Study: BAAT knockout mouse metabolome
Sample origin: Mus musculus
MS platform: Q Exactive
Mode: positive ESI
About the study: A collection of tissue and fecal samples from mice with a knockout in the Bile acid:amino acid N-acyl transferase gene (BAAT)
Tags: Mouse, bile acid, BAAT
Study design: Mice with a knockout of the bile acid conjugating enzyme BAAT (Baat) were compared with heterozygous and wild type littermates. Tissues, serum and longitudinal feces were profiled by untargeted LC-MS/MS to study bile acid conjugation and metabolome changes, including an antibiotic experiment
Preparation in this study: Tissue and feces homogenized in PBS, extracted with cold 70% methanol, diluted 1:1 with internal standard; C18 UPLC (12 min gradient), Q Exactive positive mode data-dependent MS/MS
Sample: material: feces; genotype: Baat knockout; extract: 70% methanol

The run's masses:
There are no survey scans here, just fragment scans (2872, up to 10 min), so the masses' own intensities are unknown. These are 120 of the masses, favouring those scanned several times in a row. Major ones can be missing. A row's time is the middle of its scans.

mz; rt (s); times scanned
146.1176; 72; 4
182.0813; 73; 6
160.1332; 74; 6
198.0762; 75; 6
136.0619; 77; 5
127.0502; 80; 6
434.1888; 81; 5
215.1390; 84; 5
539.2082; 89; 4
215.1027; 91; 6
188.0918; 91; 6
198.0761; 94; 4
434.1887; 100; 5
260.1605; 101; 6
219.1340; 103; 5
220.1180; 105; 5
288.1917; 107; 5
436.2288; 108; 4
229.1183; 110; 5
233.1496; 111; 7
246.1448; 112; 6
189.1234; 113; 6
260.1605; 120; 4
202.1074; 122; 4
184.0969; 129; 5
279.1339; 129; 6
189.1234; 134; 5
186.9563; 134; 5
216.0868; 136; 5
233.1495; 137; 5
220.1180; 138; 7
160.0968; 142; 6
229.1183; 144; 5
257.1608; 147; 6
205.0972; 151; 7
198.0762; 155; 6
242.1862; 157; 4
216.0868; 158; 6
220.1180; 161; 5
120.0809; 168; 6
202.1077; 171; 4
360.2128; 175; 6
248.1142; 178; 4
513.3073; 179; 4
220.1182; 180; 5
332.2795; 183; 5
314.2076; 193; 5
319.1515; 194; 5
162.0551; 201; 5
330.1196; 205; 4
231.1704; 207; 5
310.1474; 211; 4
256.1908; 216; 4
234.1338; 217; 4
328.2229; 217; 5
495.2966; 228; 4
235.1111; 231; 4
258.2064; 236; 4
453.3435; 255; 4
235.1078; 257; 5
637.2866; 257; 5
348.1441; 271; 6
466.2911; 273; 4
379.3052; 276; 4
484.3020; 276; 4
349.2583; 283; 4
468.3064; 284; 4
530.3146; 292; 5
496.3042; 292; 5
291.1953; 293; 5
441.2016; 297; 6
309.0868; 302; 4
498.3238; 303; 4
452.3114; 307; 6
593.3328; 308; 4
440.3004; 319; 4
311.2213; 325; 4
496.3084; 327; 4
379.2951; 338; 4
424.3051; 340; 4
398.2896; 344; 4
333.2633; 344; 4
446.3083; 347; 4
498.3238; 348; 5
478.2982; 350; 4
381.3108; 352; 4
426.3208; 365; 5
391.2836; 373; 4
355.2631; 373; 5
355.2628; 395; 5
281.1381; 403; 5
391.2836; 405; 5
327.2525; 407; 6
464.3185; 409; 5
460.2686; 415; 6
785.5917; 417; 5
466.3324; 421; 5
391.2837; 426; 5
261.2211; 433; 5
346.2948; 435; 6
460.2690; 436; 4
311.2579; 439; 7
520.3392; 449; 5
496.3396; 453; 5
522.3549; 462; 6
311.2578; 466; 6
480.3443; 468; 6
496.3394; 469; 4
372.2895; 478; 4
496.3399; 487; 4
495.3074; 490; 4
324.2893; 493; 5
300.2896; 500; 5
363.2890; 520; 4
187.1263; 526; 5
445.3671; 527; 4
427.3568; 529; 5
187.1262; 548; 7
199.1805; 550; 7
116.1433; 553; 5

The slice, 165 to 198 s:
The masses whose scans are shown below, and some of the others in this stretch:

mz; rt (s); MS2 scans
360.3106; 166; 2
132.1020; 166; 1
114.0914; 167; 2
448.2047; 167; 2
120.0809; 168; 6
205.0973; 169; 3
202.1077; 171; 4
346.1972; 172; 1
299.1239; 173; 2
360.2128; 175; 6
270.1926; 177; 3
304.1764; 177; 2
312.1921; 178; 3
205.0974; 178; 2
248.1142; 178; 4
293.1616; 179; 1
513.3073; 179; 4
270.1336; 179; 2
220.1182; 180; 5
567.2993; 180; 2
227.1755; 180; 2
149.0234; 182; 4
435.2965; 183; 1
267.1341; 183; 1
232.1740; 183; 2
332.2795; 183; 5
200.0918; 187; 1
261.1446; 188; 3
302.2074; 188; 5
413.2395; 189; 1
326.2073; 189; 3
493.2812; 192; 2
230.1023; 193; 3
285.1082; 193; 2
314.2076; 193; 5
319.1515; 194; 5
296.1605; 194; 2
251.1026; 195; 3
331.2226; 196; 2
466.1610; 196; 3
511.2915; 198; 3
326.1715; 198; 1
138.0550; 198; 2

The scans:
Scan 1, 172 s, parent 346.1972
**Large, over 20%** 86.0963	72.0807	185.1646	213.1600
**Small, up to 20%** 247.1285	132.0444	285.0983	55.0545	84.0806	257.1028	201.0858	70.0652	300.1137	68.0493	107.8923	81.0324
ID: Ion C15H28N3O6+, likely [M+H]+ of C15H27N3O6; structure open. This scan alone may not settle the call.
Assigned peaks: 55.0545 = C4H7+ | 70.0652 = C4H8N+ | 72.0807 = C4H10N+ | 84.0806 = C5H10N+ | 86.0963 = C5H12N+ | 132.0444 = C8H6NO+ | 185.1646 = C10H21N2O+ | 213.1600 = C11H21N2O2+ | 247.1285 = C10H19N2O5+ (loss of C5H9NO)
Chance of each structure for C15H27N3O6 [M+H]+: Val-Leu-Asp, CC(C)CC(NC(=O)C(N)C(C)C)C(=O)NC(CC(=O)O)C(=O)O: 0.09 | Val-Ile-Asp, CCC(C)C(NC(=O)C(N)C(C)C)C(=O)NC(CC(=O)O)C(=O)O: 0.04 | Leu-Val-Asp, CC(C)CC(N)C(=O)NC(C(=O)NC(CC(=O)O)C(=O)O)C(C)C: 0.03 | something else: 0.84

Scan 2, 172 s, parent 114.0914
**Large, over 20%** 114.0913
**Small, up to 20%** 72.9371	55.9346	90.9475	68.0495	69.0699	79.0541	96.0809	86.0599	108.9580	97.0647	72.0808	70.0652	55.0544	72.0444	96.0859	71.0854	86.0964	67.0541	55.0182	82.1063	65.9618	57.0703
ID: Ion C6H12NO+, likely [M+H]+ of C6H11NO; structure open.

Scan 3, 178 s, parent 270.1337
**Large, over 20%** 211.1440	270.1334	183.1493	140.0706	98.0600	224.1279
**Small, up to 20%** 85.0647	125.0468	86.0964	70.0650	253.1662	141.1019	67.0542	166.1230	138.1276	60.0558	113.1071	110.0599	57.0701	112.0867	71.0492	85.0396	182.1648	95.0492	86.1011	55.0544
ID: Composition C13H20NO5+; not identified further. This scan alone may not settle the call.

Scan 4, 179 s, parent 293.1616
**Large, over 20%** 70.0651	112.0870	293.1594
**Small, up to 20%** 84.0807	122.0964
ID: Best ion formula, uncertain: C14H21N4O3+.
Assigned peaks: 70.0651 = C4H8N+ | 84.0807 = C5H10N+ | 112.0870 = C5H10N3+ | 293.1594 = C14H21N4O3+ precursor

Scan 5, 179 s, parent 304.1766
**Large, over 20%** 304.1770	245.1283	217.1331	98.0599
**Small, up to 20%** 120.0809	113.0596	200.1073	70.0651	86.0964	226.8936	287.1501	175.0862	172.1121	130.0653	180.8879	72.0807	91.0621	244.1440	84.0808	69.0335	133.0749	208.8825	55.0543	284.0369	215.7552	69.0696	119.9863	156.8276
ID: [M+H]+ of C15H21N5O2; probably N=C(N)NCCCC1NC(=O)C(Cc2ccccc2)NC1=O or a near isomer.
Assigned peaks: 55.0543 = C4H7+ | 69.0335 = C4H5O+ | 69.0696 = C5H9+ | 70.0651 = C4H8N+ | 72.0807 = C4H10N+ | 84.0808 = C5H10N+ | 86.0964 = C5H12N+ | 98.0599 = C5H8NO+ | 113.0596 = C6H9O2+ | 120.0809 = C8H10N+ | 130.0653 = C9H8N+ | 172.1121 = C12H14N+ | 175.0862 = C10H11N2O+ | 200.1073 = C13H14NO+ | 217.1331 = C13H17N2O+ (loss of C2H5N3O) | 244.1440 = C14H18N3O+ (loss of CH4N2O) | 245.1283 = C14H17N2O2+ (loss of CH5N3) | 287.1501 = C15H19N4O2+ (loss of NH3) | 304.1770 = C15H22N5O2+ precursor

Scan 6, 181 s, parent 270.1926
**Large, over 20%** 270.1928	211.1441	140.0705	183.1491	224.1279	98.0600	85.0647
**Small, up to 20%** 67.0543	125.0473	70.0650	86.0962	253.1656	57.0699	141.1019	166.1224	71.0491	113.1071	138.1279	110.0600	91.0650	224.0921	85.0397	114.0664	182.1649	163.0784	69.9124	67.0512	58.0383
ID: [M+H]+ of C12H23N5O2; a weak lead is cyclo(L-Leu-Arg), CC(C)CC1NC(=O)C(CCCNC(=N)N)NC1=O or something close to it.
Assigned peaks: 57.0699 = C4H9+ | 67.0543 = C5H7+ | 70.0650 = C4H8N+ | 71.0491 = C4H7O+ | 85.0397 = C3H5N2O+ | 85.0647 = C5H9O+ | 86.0962 = C5H12N+ | 98.0600 = C5H8NO+ | 110.0600 = C6H8NO+ | 113.1071 = C6H13N2+ | 114.0664 = C4H8N3O+ | 125.0473 = C6H7NO2+• | 138.1279 = C9H16N+ | 140.0705 = C7H10NO2+ | 141.1019 = C7H13N2O+ | 166.1224 = C10H16NO+ | 182.1649 = C10H20N3+ (loss of C2H4N2O2) | 183.1491 = C10H19N2O+ (loss of C2H5N3O) | 211.1441 = C11H19N2O2+ (loss of CH5N3) | 253.1656 = C12H21N4O2+ (loss of NH3) | 270.1928 = C12H24N5O2+ precursor
Chance of each structure for C12H23N5O2 [M+H]+: cyclo(L-Leu-Arg), CC(C)CC1NC(=O)C(CCCNC(=N)N)NC1=O: 0.41 | CCC(C)C1NC(=O)C(CCCNC(=N)N)NC1=O (in silico): 0.05 | something else: 0.54

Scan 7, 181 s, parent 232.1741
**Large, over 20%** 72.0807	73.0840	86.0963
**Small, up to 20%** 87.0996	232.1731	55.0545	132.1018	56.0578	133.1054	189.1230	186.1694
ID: Ion C11H23N2O3+, likely [M+H]+ of C11H22N2O3; structure open. The selected precursor is its M+1 isotope peak.

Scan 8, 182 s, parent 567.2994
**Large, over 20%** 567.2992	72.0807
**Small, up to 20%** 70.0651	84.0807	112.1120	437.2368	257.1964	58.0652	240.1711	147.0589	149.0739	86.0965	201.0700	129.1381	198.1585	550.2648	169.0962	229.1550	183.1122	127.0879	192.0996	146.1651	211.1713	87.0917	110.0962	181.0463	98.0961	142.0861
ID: Low-mass fragments fit 146.1651 C7H20N3+, 142.0861 C7H12NO2+, 129.1381 C7H17N2+, 112.1120 C7H14N+, 110.0962 C7H12N+, 98.0961 C6H12N+, 87.0917 C4H11N2+, 86.0965 C5H12N+, 84.0807 C5H10N+, 72.0807 C4H10N+, 70.0651 C4H8N+, 58.0652 C3H8N+. Often a marker: 86.0965 (leucine or isoleucine immonium), 84.0807 (lysine or pipecolate immonium), 70.0651 (proline immonium); isomers are possible.

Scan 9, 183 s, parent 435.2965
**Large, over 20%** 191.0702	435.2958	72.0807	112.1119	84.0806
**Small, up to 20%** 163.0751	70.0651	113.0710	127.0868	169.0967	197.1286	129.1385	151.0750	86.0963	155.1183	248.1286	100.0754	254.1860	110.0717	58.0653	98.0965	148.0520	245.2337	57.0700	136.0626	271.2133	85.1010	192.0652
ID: Tentative formulas, best first: C23H39N4O4+ 0.62. If right, neutral C23H38N4O4, [M+H]+. Assuming C23H39N4O4+: fragment formulas: 254.1860 C13H24N3O2+, 248.1286 C14H18NO3+, 245.2337 C12H29N4O+, 197.1286 C10H17N2O2+, 191.0702 C11H11O3+, 169.0967 C8H13N2O2+, 163.0751 C10H11O2+, 155.1183 C8H15N2O+, 151.0750 C9H11O2+, 129.1385 C7H17N2+, 127.0868 C6H11N2O+, 113.0710 C5H9N2O+, 112.1119 C7H14N+, 110.0717 C5H8N3+, 100.0754 C5H10NO+, 98.0965 C6H12N+, 86.0963 C5H12N+, 84.0806 C5H10N+, 72.0807 C4H10N+, 70.0651 C4H8N+, 58.0653 C3H8N+, 57.0700 C4H9+.

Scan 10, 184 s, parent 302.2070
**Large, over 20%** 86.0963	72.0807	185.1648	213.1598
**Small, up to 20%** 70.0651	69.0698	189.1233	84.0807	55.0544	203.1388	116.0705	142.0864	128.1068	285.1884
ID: [M+H]+ of C14H27N3O4; a weak lead is Ile-Val-Ala, CCC(C)C(N)C(=O)NC(C(=O)NC(C)C(=O)O)C(C)C or something close to it.
Assigned peaks: 69.0698 = C5H9+ | 70.0651 = C4H8N+ | 72.0807 = C4H10N+ | 84.0807 = C5H10N+ | 86.0963 = C5H12N+ | 185.1648 = C10H21N2O+ | 189.1233 = C8H17N2O3+ | 213.1598 = C11H21N2O2+ (loss of C3H7NO2)
Chance of each structure for C14H27N3O4 [M+H]+: Ile-Val-Ala, CCC(C)C(N)C(=O)NC(C(=O)NC(C)C(=O)O)C(C)C: 0.24 | Val-Ile-Ala, CCC(C)C(NC(=O)C(N)C(C)C)C(=O)NC(C)C(=O)O: 0.04 | Leu-Val-Ala, CC(C)CC(N)C(=O)NC(C(=O)NC(C)C(=O)O)C(C)C: 0.03 | something else: 0.69

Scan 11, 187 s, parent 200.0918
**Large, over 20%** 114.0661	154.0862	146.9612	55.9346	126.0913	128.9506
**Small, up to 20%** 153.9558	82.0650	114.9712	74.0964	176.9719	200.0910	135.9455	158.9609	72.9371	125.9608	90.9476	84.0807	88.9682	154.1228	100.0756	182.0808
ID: Composition C9H14NO4+; not identified further. This scan alone may not settle the call.

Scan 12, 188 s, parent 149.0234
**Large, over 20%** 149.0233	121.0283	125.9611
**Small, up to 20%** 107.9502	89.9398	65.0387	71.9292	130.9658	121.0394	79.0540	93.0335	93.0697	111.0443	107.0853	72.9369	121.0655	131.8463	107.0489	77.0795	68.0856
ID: Composition C8H5O3+; not identified further. Possibly formed in the source.

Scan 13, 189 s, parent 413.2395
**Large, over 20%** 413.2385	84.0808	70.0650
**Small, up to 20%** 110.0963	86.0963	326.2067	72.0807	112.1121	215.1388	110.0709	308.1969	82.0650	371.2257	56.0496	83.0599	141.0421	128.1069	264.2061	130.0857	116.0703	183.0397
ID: Best ion formula, uncertain: C19H33N4O6+.
Assigned peaks: 56.0496 = C3H6N+ | 70.0650 = C4H8N+ | 72.0807 = C4H10N+ | 82.0650 = C5H8N+ | 83.0599 = C4H7N2+ | 84.0808 = C5H10N+ | 86.0963 = C5H12N+ | 110.0709 = C5H8N3+ | 110.0963 = C7H12N+ | 112.1121 = C7H14N+ | 116.0703 = C5H10NO2+ | 128.1069 = C7H14NO+ | 130.0857 = C6H12NO2+ | 141.0421 = C6H7NO3+• | 183.0397 = C7H7N2O4+ | 215.1388 = C10H19N2O3+ | 264.2061 = C15H26N3O+ | 308.1969 = C16H26N3O3+ | 326.2067 = C16H28N3O4+ (loss of C3H5NO2) | 413.2385 = C19H33N4O6+ precursor

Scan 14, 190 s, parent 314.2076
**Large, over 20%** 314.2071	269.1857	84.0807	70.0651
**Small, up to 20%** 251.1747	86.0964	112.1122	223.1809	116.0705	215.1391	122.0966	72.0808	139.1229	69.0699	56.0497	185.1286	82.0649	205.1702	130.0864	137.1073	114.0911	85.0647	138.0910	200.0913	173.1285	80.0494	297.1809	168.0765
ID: Ion C15H28N3O4+, likely [M+H]+ of C15H27N3O4; structure open. This scan alone may not settle the call.
Assigned peaks: 56.0497 = C3H6N+ | 69.0699 = C5H9+ | 70.0651 = C4H8N+ | 72.0808 = C4H10N+ | 80.0494 = C5H6N+ | 82.0649 = C5H8N+ | 84.0807 = C5H10N+ | 85.0647 = C5H9O+ | 86.0964 = C5H12N+ | 112.1122 = C7H14N+ | 114.0911 = C6H12NO+ | 116.0705 = C5H10NO2+ | 122.0966 = C8H12N+ | 130.0864 = C6H12NO2+ | 137.1073 = C8H13N2+ | 138.0910 = C8H12NO+ | 139.1229 = C8H15N2+ | 168.0765 = C7H10N3O2+ | 173.1285 = C8H17N2O2+ | 185.1286 = C9H17N2O2+ | 200.0913 = C9H14NO4+ | 205.1702 = C13H21N2+ | 215.1391 = C10H19N2O3+ (loss of C5H9NO) | 223.1809 = C13H23N2O+ (loss of C2H5NO3) | 251.1747 = C14H23N2O2+ (loss of CH5NO2) | 269.1857 = C14H25N2O3+ (loss of CH3NO) | 297.1809 = C15H25N2O4+ (loss of NH3) | 314.2071 = C15H28N3O4+ precursor
Chance of each structure for C15H27N3O4 [M+H]+: Val-Pro-Val, CC(C)C(N)C(=O)N1CCCC1C(=O)NC(C(=O)O)C(C)C: 0.18 | Pro-Val-Val, CC(C)C(NC(=O)C(NC(=O)C1CCCN1)C(C)C)C(=O)O: 0.07 | Val-Val-Pro, CC(C)C(N)C(=O)NC(C(=O)N1CCCC1C(=O)O)C(C)C: 0.05 | something else: 0.70

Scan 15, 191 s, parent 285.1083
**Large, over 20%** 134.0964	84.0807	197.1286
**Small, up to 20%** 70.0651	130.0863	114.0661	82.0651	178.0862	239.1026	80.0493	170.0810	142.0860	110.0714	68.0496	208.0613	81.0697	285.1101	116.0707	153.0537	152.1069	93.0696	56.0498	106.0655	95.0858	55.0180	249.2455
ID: Tentative formulas, best first: C12H17N2O6+ 0.81. If right, neutral C12H16N2O6, [M+H]+. Assuming C12H17N2O6+: peaks explained: 239.1026 C11H15N2O4+, 197.1286 C10H17N2O2+, 178.0862 C10H12NO2+, 170.0810 C8H12NO3+, 142.0860 C7H12NO2+, 134.0964 C9H12N+, 130.0863 C6H12NO2+, 84.0807 C5H10N+, 82.0651 C5H8N+, 80.0493 C5H6N+, 70.0651 C4H8N+.

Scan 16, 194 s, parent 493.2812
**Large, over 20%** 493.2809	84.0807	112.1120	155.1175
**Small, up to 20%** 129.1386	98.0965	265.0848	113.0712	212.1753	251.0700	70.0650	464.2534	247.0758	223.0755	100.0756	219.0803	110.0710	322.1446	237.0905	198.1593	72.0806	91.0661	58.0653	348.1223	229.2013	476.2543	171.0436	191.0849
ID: [M+H]+ of C28H36N4O4; a weak lead is O=C1CC2NCCCNCCCCN(CCCN1)C(=O)C1c3c(cccc32)OC1c1ccc(O)cc1 or something close to it.
Assigned peaks: 58.0653 = C3H8N+ | 70.0650 = C4H8N+ | 72.0806 = C4H10N+ | 84.0807 = C5H10N+ | 98.0965 = C6H12N+ | 100.0756 = C5H10NO+ | 110.0710 = C5H8N3+ | 112.1120 = C7H14N+ | 113.0712 = C5H9N2O+ | 129.1386 = C7H17N2+ | 155.1175 = C8H15N2O+ | 171.0436 = C11H7O2+ | 191.0849 = C15H11+ | 198.1593 = C10H20N3O+ | 212.1753 = C11H22N3O+ | 219.0803 = C16H11O+ | 223.0755 = C15H11O2+ | 229.2013 = C11H25N4O+ | 237.0905 = C16H13O2+ | 247.0758 = C17H11O2+ | 251.0700 = C16H11O3+ | 322.1446 = C20H20NO3+ | 348.1223 = C21H18NO4+ | 464.2534 = C27H34N3O4+ (loss of CH3N) | 476.2543 = C28H34N3O4+ (loss of NH3) | 493.2809 = C28H37N4O4+ precursor

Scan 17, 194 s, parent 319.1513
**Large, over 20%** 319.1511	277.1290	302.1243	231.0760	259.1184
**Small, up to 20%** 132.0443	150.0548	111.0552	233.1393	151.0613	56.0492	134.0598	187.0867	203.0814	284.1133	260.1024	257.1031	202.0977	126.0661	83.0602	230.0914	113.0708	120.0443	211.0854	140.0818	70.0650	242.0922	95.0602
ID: Best ion formula, uncertain: C14H19N6O3+. This scan alone may not settle the call.
Assigned peaks: 56.0492 = C3H6N+ | 111.0552 = C5H7N2O+ | 132.0443 = C8H6NO+ | 134.0598 = C8H8NO+ | 150.0548 = C8H8NO2+ | 151.0613 = C6H7N4O+ | 187.0867 = C11H11N2O+ | 203.0814 = C11H11N2O2+ | 231.0760 = C12H11N2O3+ (loss of C2H8N4) | 233.1393 = C12H17N4O+ (loss of C2H2N2O2) | 257.1031 = C13H13N4O2+ (loss of CH6N2O) | 259.1184 = C13H15N4O2+ (loss of CH4N2O) | 260.1024 = C13H14N3O3+ (loss of CH5N3) | 277.1290 = C13H17N4O3+ (loss of CH2N2) | 284.1133 = C14H14N5O2+ (loss of H2O + NH3) | 302.1243 = C14H16N5O3+ (loss of NH3) | 319.1511 = C14H19N6O3+ precursor

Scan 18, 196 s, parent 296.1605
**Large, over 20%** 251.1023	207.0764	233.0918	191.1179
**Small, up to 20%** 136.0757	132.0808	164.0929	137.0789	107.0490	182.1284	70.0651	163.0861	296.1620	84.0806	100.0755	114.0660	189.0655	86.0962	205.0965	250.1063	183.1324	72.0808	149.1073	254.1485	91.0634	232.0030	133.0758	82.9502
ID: Composition C14H22N3O4+; not identified further. This scan alone may not settle the call.
Assigned peaks: 70.0651 = C4H8N+ | 72.0808 = C4H10N+ | 84.0806 = C5H10N+ | 86.0962 = C5H12N+ | 100.0755 = C5H10NO+ | 107.0490 = C7H7O+ | 114.0660 = C4H8N3O+ | 132.0808 = C9H10N+ | 133.0758 = C8H9N2+ | 136.0757 = C8H10NO+ | 149.1073 = C9H13N2+ | 163.0861 = C9H11N2O+ | 182.1284 = C9H16N3O+ | 191.1179 = C11H15N2O+ | 205.0965 = C11H13N2O2+ (loss of C3H9NO2) | 207.0764 = C10H11N2O3+ (loss of C4H11NO) | 233.0918 = C12H13N2O3+ | 250.1063 = C13H16NO4+ (loss of CH6N2) | 251.1023 = C12H15N2O4+ (loss of C2H7N) | 296.1620 = C14H22N3O4+ precursor

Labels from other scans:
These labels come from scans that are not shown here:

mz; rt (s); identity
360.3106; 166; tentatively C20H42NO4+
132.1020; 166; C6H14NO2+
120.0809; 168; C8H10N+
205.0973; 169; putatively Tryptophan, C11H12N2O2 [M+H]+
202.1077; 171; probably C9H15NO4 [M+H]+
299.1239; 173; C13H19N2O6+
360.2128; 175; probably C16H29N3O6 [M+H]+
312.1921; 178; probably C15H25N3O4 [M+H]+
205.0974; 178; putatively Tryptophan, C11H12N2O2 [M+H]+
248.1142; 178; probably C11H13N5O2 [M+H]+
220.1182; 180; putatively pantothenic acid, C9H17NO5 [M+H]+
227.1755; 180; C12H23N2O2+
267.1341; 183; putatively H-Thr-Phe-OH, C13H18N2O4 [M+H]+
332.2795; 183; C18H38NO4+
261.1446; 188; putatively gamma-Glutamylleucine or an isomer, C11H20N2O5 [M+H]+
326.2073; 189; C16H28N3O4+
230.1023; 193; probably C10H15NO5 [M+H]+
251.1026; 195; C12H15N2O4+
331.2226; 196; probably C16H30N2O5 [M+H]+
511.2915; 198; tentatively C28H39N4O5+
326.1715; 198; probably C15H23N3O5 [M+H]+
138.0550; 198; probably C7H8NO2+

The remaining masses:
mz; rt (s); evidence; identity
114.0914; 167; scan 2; probably C6H11NO [M+H]+
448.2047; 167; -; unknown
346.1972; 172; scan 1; probably C15H27N3O6 [M+H]+
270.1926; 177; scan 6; tentatively cyclo(L-Leu-Arg) or an isomer, C12H23N5O2 [M+H]+
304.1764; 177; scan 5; likely N=C(N)NCCCC1NC(=O)C(Cc2ccccc2)NC1=O or an isomer, C15H21N5O2 [M+H]+
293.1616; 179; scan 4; tentatively C14H21N4O3+
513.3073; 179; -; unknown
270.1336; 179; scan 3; probably C13H20NO5+
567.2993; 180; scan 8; unknown
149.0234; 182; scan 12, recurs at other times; probably C8H5O3+ (perhaps background, or a peak's tail)
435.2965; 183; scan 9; unknown
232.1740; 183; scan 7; perhaps an isotope peak of C11H23N2O3+
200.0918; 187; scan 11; probably C9H14NO4+
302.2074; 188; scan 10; tentatively Ile-Val-Ala or an isomer, C14H27N3O4 [M+H]+
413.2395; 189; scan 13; tentatively C19H33N4O6+
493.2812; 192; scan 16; tentatively O=C1CC2NCCCNCCCCN(CCCN1)C(=O)C1c3c(cccc32)OC1c1ccc(O)cc1 or an isomer, C28H36N4O4 [M+H]+
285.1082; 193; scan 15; unknown
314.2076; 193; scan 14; probably C15H27N3O4 [M+H]+
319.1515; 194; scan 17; tentatively C14H19N6O3+
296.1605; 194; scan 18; probably C14H22N3O4+
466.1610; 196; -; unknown